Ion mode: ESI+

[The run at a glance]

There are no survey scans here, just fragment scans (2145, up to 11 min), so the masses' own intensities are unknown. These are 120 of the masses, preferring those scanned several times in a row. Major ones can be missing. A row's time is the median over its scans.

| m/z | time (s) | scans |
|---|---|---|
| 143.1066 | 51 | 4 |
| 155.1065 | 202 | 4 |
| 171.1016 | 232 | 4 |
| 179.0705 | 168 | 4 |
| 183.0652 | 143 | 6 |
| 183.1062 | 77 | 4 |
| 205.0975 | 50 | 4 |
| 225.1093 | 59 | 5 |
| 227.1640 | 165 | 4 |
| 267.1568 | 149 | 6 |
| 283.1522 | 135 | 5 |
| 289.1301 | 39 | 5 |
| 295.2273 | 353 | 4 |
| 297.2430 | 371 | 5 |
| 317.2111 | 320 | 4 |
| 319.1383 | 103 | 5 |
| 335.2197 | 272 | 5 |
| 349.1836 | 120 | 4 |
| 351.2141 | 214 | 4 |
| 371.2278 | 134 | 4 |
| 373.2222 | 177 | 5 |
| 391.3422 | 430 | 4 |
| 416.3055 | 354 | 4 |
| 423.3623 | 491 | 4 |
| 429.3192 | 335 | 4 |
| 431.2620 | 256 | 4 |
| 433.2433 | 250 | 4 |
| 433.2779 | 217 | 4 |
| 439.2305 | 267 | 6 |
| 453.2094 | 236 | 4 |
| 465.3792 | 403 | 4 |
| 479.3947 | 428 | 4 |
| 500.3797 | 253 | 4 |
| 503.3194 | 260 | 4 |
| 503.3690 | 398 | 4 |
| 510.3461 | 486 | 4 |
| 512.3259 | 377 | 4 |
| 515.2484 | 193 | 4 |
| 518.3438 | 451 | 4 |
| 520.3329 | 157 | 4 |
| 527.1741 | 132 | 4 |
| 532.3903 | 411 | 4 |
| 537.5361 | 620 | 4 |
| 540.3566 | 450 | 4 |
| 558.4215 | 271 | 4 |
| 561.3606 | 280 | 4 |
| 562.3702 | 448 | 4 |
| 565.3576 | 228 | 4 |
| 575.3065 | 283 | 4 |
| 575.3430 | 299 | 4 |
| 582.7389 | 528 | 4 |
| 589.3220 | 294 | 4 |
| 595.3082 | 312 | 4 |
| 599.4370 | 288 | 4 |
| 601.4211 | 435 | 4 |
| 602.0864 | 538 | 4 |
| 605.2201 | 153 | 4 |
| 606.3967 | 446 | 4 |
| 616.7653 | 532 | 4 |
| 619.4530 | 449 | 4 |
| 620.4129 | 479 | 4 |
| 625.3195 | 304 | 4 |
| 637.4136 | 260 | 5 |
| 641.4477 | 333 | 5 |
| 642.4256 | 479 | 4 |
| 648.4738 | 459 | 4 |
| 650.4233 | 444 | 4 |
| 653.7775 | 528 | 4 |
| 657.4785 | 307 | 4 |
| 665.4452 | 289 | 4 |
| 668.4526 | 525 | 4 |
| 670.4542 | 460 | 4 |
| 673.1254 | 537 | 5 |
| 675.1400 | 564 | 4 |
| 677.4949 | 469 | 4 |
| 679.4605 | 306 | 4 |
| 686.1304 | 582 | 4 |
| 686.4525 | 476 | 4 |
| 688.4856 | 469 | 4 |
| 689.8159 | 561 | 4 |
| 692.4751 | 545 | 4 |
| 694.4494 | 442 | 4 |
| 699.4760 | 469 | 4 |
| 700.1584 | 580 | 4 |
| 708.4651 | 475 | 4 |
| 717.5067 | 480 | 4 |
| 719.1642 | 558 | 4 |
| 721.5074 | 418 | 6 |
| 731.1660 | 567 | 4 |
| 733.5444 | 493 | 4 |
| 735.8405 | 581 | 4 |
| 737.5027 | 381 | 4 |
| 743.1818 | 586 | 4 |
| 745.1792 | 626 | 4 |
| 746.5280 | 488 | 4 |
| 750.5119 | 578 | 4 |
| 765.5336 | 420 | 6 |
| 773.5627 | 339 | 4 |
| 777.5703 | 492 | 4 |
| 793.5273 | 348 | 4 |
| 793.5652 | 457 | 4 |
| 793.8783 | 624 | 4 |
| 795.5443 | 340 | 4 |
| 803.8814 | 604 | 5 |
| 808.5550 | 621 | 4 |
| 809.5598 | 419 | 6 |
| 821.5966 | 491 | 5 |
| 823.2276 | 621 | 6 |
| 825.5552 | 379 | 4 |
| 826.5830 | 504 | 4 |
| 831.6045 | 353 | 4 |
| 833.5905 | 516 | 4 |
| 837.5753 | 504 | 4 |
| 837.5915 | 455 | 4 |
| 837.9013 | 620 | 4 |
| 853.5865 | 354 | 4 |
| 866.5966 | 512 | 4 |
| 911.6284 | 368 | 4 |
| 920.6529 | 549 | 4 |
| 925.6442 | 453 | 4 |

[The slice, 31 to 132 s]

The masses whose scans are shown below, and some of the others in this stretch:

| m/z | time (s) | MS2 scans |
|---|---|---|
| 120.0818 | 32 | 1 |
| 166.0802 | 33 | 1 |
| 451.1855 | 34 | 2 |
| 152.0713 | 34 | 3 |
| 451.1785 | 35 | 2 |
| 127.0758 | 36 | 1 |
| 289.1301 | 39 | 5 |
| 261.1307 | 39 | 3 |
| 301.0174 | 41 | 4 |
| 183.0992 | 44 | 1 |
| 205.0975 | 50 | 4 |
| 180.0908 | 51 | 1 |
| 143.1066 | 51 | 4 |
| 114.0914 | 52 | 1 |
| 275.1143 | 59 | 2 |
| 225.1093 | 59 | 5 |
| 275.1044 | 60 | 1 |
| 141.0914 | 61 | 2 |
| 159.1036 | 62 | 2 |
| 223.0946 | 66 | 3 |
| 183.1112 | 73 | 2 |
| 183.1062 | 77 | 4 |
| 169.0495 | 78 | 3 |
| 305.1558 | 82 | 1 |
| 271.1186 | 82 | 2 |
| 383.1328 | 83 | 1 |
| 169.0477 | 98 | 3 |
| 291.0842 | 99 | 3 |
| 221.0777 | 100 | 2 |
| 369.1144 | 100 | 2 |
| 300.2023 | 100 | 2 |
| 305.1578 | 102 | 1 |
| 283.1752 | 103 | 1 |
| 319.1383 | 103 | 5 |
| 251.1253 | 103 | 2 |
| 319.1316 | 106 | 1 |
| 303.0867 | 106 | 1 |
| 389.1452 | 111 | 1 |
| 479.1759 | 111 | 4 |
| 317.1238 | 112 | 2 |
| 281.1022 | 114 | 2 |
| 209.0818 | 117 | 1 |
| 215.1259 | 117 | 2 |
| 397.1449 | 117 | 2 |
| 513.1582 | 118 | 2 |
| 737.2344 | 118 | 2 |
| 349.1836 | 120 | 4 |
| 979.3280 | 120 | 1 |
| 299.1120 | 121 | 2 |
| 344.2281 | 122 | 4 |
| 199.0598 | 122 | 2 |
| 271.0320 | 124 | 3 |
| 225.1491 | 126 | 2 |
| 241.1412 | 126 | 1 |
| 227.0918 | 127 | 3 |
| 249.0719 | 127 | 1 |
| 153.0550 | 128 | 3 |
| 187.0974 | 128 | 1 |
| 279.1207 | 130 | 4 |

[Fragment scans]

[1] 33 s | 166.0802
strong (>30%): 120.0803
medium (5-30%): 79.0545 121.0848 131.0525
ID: Formula: undetermined. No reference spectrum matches.

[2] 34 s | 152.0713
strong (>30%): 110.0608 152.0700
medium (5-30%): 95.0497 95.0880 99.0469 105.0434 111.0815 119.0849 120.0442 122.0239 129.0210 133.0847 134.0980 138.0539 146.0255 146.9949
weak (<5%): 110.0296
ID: Likely formula C8H9NO2 ([M+H]+, ion C8H10NO2+). A better scan would help confirm this.
Peak formulas, by exact mass:
95.0497 C6H7O+ (C2H3NO lost)
110.0608 C6H8NO+ (C2H2O lost)
120.0442 C7H6NO+ (CH4O lost)
122.0239 C6H4NO2+ (C2H6 lost)
138.0539 C7H8NO2+ (CH2 lost)
152.0700 C8H10NO2+ precursor
Structure candidates for C8H9NO2 [M+H]+, most likely first:
17% Acetaminophen, CC(=O)Nc1ccc(O)cc1
5% N-[(E)-2-(furan-3-yl)ethenyl]acetamide, CC(=O)NC=Cc1ccoc1
78% something else

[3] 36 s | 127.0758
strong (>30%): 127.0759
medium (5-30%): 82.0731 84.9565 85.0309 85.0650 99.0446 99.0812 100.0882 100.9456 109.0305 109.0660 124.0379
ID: Best ion formula, uncertain: C7H11O2+.

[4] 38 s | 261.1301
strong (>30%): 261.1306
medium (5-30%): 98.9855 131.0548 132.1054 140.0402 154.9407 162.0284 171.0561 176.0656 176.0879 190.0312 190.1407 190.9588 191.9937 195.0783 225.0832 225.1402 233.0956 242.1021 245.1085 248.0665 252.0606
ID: Best ion formula, uncertain: C10H22NaO6+. Another ion of the same compound would help confirm this.

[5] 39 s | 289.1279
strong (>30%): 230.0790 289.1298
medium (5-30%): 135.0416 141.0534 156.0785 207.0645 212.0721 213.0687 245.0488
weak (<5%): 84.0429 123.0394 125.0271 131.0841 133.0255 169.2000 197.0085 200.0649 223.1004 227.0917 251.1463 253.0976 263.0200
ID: Best ion formula, uncertain: C14H17N4O3+. A better scan would help confirm this.
Peak formulas, by exact mass:
135.0416 C6H5N3O+•
227.0917 C12H11N4O+ (C2H6O2 lost)
230.0790 C11H10N4O2+•
289.1298 C14H17N4O3+ precursor

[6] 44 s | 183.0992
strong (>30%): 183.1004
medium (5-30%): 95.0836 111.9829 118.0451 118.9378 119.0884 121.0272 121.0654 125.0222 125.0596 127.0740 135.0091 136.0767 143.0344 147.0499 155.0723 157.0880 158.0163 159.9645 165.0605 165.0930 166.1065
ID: Reads as inorganic or metal-containing ion. A better scan would help confirm this.

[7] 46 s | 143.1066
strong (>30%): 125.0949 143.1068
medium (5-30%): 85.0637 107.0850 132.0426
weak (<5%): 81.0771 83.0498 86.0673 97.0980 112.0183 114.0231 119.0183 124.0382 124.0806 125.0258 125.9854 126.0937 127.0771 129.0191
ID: Likely formula C8H14O2 ([M+H]+, ion C8H15O2+). A better scan would help confirm this.
Peak formulas, by exact mass:
83.0498 C5H7O+ (C3H8O lost)
85.0637 C5H9O+ (C3H6O lost)
107.0850 C8H11+ (2 H2O lost)
125.0949 C8H13O+ (H2O lost)
143.1068 C8H15O2+ precursor
Structure candidates for C8H14O2 [M+H]+, most likely first:
7% CCCC1CCCC(=O)O1
3% gamma-Octanolactone, CCCCC1CCC(=O)O1
3% 4-hydroxy-6-methylhept-3-en-2-one, CC(=O)C=C(O)CC(C)C
87% something else

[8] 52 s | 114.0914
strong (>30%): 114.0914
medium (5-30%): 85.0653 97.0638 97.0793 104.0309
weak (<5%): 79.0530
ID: The ion is C6H12NO+.

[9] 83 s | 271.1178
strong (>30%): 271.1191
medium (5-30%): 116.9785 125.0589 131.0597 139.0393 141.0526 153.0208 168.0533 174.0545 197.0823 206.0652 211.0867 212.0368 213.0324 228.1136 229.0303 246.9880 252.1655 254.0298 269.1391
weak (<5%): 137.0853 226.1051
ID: Mass differences fit C6H10O4 to 125.0589. Small ions: 139.0393 C7H7O3+, 131.0597 C8H7N2+. Formula: undetermined. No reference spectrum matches.

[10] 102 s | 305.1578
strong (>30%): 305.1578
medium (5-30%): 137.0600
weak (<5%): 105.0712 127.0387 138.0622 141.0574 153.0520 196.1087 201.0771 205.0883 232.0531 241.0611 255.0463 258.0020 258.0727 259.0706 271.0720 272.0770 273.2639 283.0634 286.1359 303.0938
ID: Tentatively Hexaethylene glycol, OCCOCCOCCOCCOCCOCCO (C12H26O7, [M+Na]+). Another ion of the same compound would help confirm this.
Peak formulas, by exact mass:
127.0387 C6H7O3+
137.0600 C8H9O2+
305.1578 C12H26NaO7+ precursor

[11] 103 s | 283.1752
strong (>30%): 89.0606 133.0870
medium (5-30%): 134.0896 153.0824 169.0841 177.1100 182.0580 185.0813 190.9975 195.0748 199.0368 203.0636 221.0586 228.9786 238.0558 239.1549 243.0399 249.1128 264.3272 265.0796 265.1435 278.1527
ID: Appears at about the same time as scan 10, and together they fit one molecule, C12H26O7, as [M+Na]+ there and [M+H]+ here. The ion is then C12H27O7+.

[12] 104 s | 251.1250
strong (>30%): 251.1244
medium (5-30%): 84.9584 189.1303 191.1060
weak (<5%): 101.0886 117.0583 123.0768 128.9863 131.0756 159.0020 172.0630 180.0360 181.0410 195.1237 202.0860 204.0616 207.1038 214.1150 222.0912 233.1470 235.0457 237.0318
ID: Best ion formula, uncertain: C12H20NaO4+. A better scan would help confirm this.

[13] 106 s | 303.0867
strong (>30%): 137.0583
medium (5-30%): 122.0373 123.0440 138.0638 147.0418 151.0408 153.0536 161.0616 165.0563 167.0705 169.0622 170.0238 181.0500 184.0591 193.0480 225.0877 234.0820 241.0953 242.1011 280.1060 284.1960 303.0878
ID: Best ion formula, uncertain: C16H15O6+.

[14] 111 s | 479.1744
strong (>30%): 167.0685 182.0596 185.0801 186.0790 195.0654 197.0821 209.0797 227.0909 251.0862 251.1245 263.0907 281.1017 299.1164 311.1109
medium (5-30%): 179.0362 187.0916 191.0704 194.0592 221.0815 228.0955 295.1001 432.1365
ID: Likely Kelampayoside A, COc1cc(OC2OC(COC3OCC(O)(CO)C3O)C(O)C(O)C2O)cc(OC)c1OC or a close isomer (C20H30O13, [M+H]+).

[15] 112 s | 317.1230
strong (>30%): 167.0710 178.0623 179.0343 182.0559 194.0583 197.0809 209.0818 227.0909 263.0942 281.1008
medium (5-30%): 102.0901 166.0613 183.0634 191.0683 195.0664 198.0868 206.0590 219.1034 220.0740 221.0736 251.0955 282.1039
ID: The ion is C14H21O8+. A better scan would help confirm this.

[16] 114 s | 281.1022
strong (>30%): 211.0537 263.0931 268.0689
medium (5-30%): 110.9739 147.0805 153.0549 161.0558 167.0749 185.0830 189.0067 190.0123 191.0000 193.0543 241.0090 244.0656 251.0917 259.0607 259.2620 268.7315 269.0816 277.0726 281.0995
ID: Best ion formula, uncertain: C14H17O6+. A better scan would help confirm this. Much of the strong signal is not assigned to this ion.

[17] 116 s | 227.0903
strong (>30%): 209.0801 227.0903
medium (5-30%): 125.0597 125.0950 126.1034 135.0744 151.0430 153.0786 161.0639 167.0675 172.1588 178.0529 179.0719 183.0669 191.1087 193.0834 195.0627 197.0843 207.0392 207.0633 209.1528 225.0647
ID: The ion is C11H15O5+. A better scan would help confirm this.

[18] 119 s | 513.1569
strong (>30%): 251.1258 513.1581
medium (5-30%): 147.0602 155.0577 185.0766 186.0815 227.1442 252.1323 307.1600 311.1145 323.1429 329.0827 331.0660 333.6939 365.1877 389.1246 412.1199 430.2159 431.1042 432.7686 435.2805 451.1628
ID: The ion is C21H30NaO13+. A better scan would help confirm this.

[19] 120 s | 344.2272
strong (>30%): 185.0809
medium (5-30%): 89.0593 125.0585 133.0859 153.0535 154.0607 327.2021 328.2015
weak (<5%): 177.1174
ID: [M+NH4]+ of C14H30O8, probably heptaethylene glycol, OCCOCCOCCOCCOCCOCCOCCO. Likely class: Organooxygen compounds.
Peak formulas, by exact mass:
89.0593 C4H9O2+ (*CCOCCO)
125.0585 C7H9O2+
133.0859 C6H13O3+ (*CCOCCOCCO)
153.0535 C8H9O3+
185.0809 C9H13O4+
327.2021 C14H31O8+ (NH3 lost)
Structure candidates for C14H30O8 [M+NH4]+, most likely first:
87% heptaethylene glycol, OCCOCCOCCOCCOCCOCCOCCO
13% something else

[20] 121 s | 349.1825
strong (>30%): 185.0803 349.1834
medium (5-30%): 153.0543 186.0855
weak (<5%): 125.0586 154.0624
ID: Appears at about the same time as scan 19, and together they fit one molecule, C14H30O8, as [M+NH4]+ there and [M+Na]+ here. Likely heptaethylene glycol, OCCOCCOCCOCCOCCOCCOCCO or a close isomer (C14H30O8, [M+Na]+). Another ion of the same compound would help confirm this.
Peak formulas, by exact mass:
125.0586 C7H9O2+
153.0543 C8H9O3+
185.0803 C9H13O4+
349.1834 C14H30NaO8+ precursor

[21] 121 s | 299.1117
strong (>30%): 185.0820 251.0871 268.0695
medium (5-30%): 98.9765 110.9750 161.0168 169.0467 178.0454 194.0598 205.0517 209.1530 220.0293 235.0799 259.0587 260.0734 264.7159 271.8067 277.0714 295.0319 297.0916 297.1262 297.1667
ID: Best ion formula, uncertain: C14H19O7+. Another ion of the same compound would help confirm this. Much of the strong signal is not assigned to this ion.

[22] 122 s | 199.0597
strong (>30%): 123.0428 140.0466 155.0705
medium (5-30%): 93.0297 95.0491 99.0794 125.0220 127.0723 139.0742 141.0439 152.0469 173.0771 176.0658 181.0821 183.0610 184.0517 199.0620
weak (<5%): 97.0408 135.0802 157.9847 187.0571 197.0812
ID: Tentatively Syringic acid, COc1cc(C(=O)O)cc(OC)c1O (C9H10O5, [M+H]+). Likely class: Benzene and substituted derivatives. A better scan would help confirm this.
Peak formulas, by exact mass:
95.0491 C6H7O+
99.0794 C6H11O+ (C3O4 lost)
140.0466 C7H8O3+•
155.0705 C8H11O3+ (CO2 lost)
199.0620 C9H11O5+ precursor
Structure candidates for C9H10O5 [M+H]+, most likely first:
54% Syringic acid, COc1cc(C(=O)O)cc(OC)c1O
21% 3-Hydroxy-4,5-dimethoxybenzoic acid, COc1cc(C(=O)O)cc(O)c1OC
25% something else

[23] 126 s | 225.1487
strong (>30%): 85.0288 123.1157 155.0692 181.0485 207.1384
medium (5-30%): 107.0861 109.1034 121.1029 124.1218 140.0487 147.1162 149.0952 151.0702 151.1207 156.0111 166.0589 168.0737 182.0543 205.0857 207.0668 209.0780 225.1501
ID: The ion is C13H21O3+. A better scan would help confirm this.
Peak formulas, by exact mass:
85.0288 C4H5O2+
107.0861 C8H11+
123.1157 C9H15+
147.1162 C11H15+ (C2H6O3 lost)
149.0952 C10H13O+ (C3H8O2 lost)
155.0692 C8H11O3+ (C5H10 lost)
207.1384 C13H19O2+ (H2O lost)
225.1501 C13H21O3+ precursor
Structure candidates for C13H20O3 [M+H]+, most likely first:
13% CC12CCC(O)C(C)(C)C13C=CC(C2)OO3
6% CC(=O)C=CC12OC1(C)CC(O)CC2(C)C
4% CC12CCC3(OO1)C(C)(C)CC=CC3(C)O2
77% something else

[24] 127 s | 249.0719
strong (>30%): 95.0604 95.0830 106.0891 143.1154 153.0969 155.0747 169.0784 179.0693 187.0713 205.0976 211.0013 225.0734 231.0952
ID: Best ion formula, uncertain: C11H14NaO5+. Another ion of the same compound would help confirm this.

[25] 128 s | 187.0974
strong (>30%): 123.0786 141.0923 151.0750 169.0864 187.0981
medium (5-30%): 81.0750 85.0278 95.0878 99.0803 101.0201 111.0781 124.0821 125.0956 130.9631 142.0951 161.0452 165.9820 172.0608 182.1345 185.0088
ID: Mass differences fit H2O to 169.0864, 2 H2O to 151.0750, CH2O2 to 141.0923. Small ions: 169.0864 C9H13O3+, 99.0803 C6H11O+, 85.0278 C4H5O2+. Formula: undetermined. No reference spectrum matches.

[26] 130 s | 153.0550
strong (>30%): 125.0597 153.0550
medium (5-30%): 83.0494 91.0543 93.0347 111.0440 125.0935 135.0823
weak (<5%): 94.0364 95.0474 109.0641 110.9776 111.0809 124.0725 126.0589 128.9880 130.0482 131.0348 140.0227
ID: Likely formula C8H8O3 ([M+H]+, ion C8H9O3+). A better scan would help confirm this.
Peak formulas, by exact mass:
83.0494 C5H7O+ (C3H2O2 lost)
91.0543 C7H7+ (CH2O3 lost)
109.0641 C7H9O+ (CO2 lost)
111.0440 C6H7O2+ (C2H2O lost)
125.0597 C7H9O2+ (CO lost)
153.0550 C8H9O3+ precursor
Structure candidates for C8H8O3 [M+H]+, most likely first:
20% Vanillin, COc1cc(C=O)ccc1O
5% methyl 4-oxobicyclo[3.1.0]hex-2-ene-1-carboxylate, COC(=O)C12C=CC(=O)C1C2
4% 3,5-dimethylcyclohex-5-ene-1,2,4-trione, CC1=CC(=O)C(=O)C(C)C1=O
71% something else

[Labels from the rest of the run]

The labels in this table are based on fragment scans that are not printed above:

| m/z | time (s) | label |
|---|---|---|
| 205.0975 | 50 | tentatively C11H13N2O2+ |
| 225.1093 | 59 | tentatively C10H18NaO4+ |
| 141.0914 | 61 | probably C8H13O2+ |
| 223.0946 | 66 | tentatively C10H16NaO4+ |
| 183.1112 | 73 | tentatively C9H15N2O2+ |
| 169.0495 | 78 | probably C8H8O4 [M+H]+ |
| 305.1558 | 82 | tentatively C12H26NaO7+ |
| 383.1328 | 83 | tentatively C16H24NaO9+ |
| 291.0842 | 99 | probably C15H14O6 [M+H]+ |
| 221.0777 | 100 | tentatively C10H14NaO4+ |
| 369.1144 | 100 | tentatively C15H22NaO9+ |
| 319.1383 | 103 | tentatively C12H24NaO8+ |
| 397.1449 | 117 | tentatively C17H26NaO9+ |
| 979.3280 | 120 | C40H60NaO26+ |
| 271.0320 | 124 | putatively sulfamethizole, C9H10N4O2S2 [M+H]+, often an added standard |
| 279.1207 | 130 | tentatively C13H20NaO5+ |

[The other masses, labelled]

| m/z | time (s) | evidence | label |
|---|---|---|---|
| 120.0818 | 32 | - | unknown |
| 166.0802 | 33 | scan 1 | unknown |
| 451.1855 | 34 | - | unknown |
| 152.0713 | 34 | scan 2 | probably C8H9NO2 [M+H]+ |
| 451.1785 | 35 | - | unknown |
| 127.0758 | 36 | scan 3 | tentatively C7H11O2+ |
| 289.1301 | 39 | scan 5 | tentatively C14H17N4O3+ |
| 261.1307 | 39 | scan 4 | tentatively C10H22NaO6+ |
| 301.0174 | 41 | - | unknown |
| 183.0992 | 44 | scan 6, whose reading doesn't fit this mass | unknown |
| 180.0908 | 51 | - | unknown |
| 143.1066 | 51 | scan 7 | probably C8H14O2 [M+H]+ |
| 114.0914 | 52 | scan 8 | probably C6H12NO+ |
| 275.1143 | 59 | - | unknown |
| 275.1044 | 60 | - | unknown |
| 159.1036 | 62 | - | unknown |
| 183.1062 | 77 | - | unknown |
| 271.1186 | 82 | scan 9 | unknown |
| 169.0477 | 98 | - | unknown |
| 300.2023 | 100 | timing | probably [M+NH4]+ of the molecule that gives 305.1578 (tentatively Hexaethylene glycol), usually a lab contaminant |
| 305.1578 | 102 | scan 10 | tentatively Hexaethylene glycol, C12H26O7 [M+Na]+, usually a lab contaminant |
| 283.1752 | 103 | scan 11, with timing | probably [M+H]+ of the molecule that gives 305.1578 (tentatively Hexaethylene glycol), usually a lab contaminant |
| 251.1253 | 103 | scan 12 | tentatively C12H20NaO4+ |
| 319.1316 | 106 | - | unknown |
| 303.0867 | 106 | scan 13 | tentatively C16H15O6+ |
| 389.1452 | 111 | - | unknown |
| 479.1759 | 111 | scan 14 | likely Kelampayoside A or an isomer, C20H30O13 [M+H]+ |
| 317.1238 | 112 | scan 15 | probably C14H21O8+ |
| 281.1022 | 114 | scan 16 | tentatively C14H17O6+ (the spectrum may be mixed) |
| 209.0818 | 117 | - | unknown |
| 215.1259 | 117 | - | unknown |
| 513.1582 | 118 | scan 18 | probably C21H30NaO13+ |
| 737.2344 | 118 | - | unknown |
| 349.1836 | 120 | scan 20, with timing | probably [M+Na]+ of the molecule that gives 344.2281 (likely heptaethylene glycol), usually a lab contaminant |
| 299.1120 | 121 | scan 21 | tentatively C14H19O7+ (the spectrum may be mixed) |
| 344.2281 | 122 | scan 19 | likely heptaethylene glycol, C14H30O8 [M+NH4]+, usually a lab contaminant |
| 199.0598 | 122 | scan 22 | tentatively Syringic acid, C9H10O5 [M+H]+ |
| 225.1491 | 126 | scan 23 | probably C13H21O3+ |
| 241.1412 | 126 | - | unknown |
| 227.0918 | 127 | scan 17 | probably C11H15O5+ |
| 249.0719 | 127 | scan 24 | tentatively C11H14NaO5+ |
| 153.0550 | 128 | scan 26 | probably C8H8O3 [M+H]+ |
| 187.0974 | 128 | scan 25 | unknown |

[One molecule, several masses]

- At 102 s, 3 masses probably come from one molecule, tentatively Hexaethylene glycol (C12H26O7), usually a lab contaminant: 305.1578 [M+Na]+, 283.1752 [M+H]+ and 300.2023 [M+NH4]+.
- At 122 s, 2 masses probably come from one molecule, likely heptaethylene glycol (C14H30O8), usually a lab contaminant: 344.2281 [M+NH4]+ and 349.1836 [M+Na]+.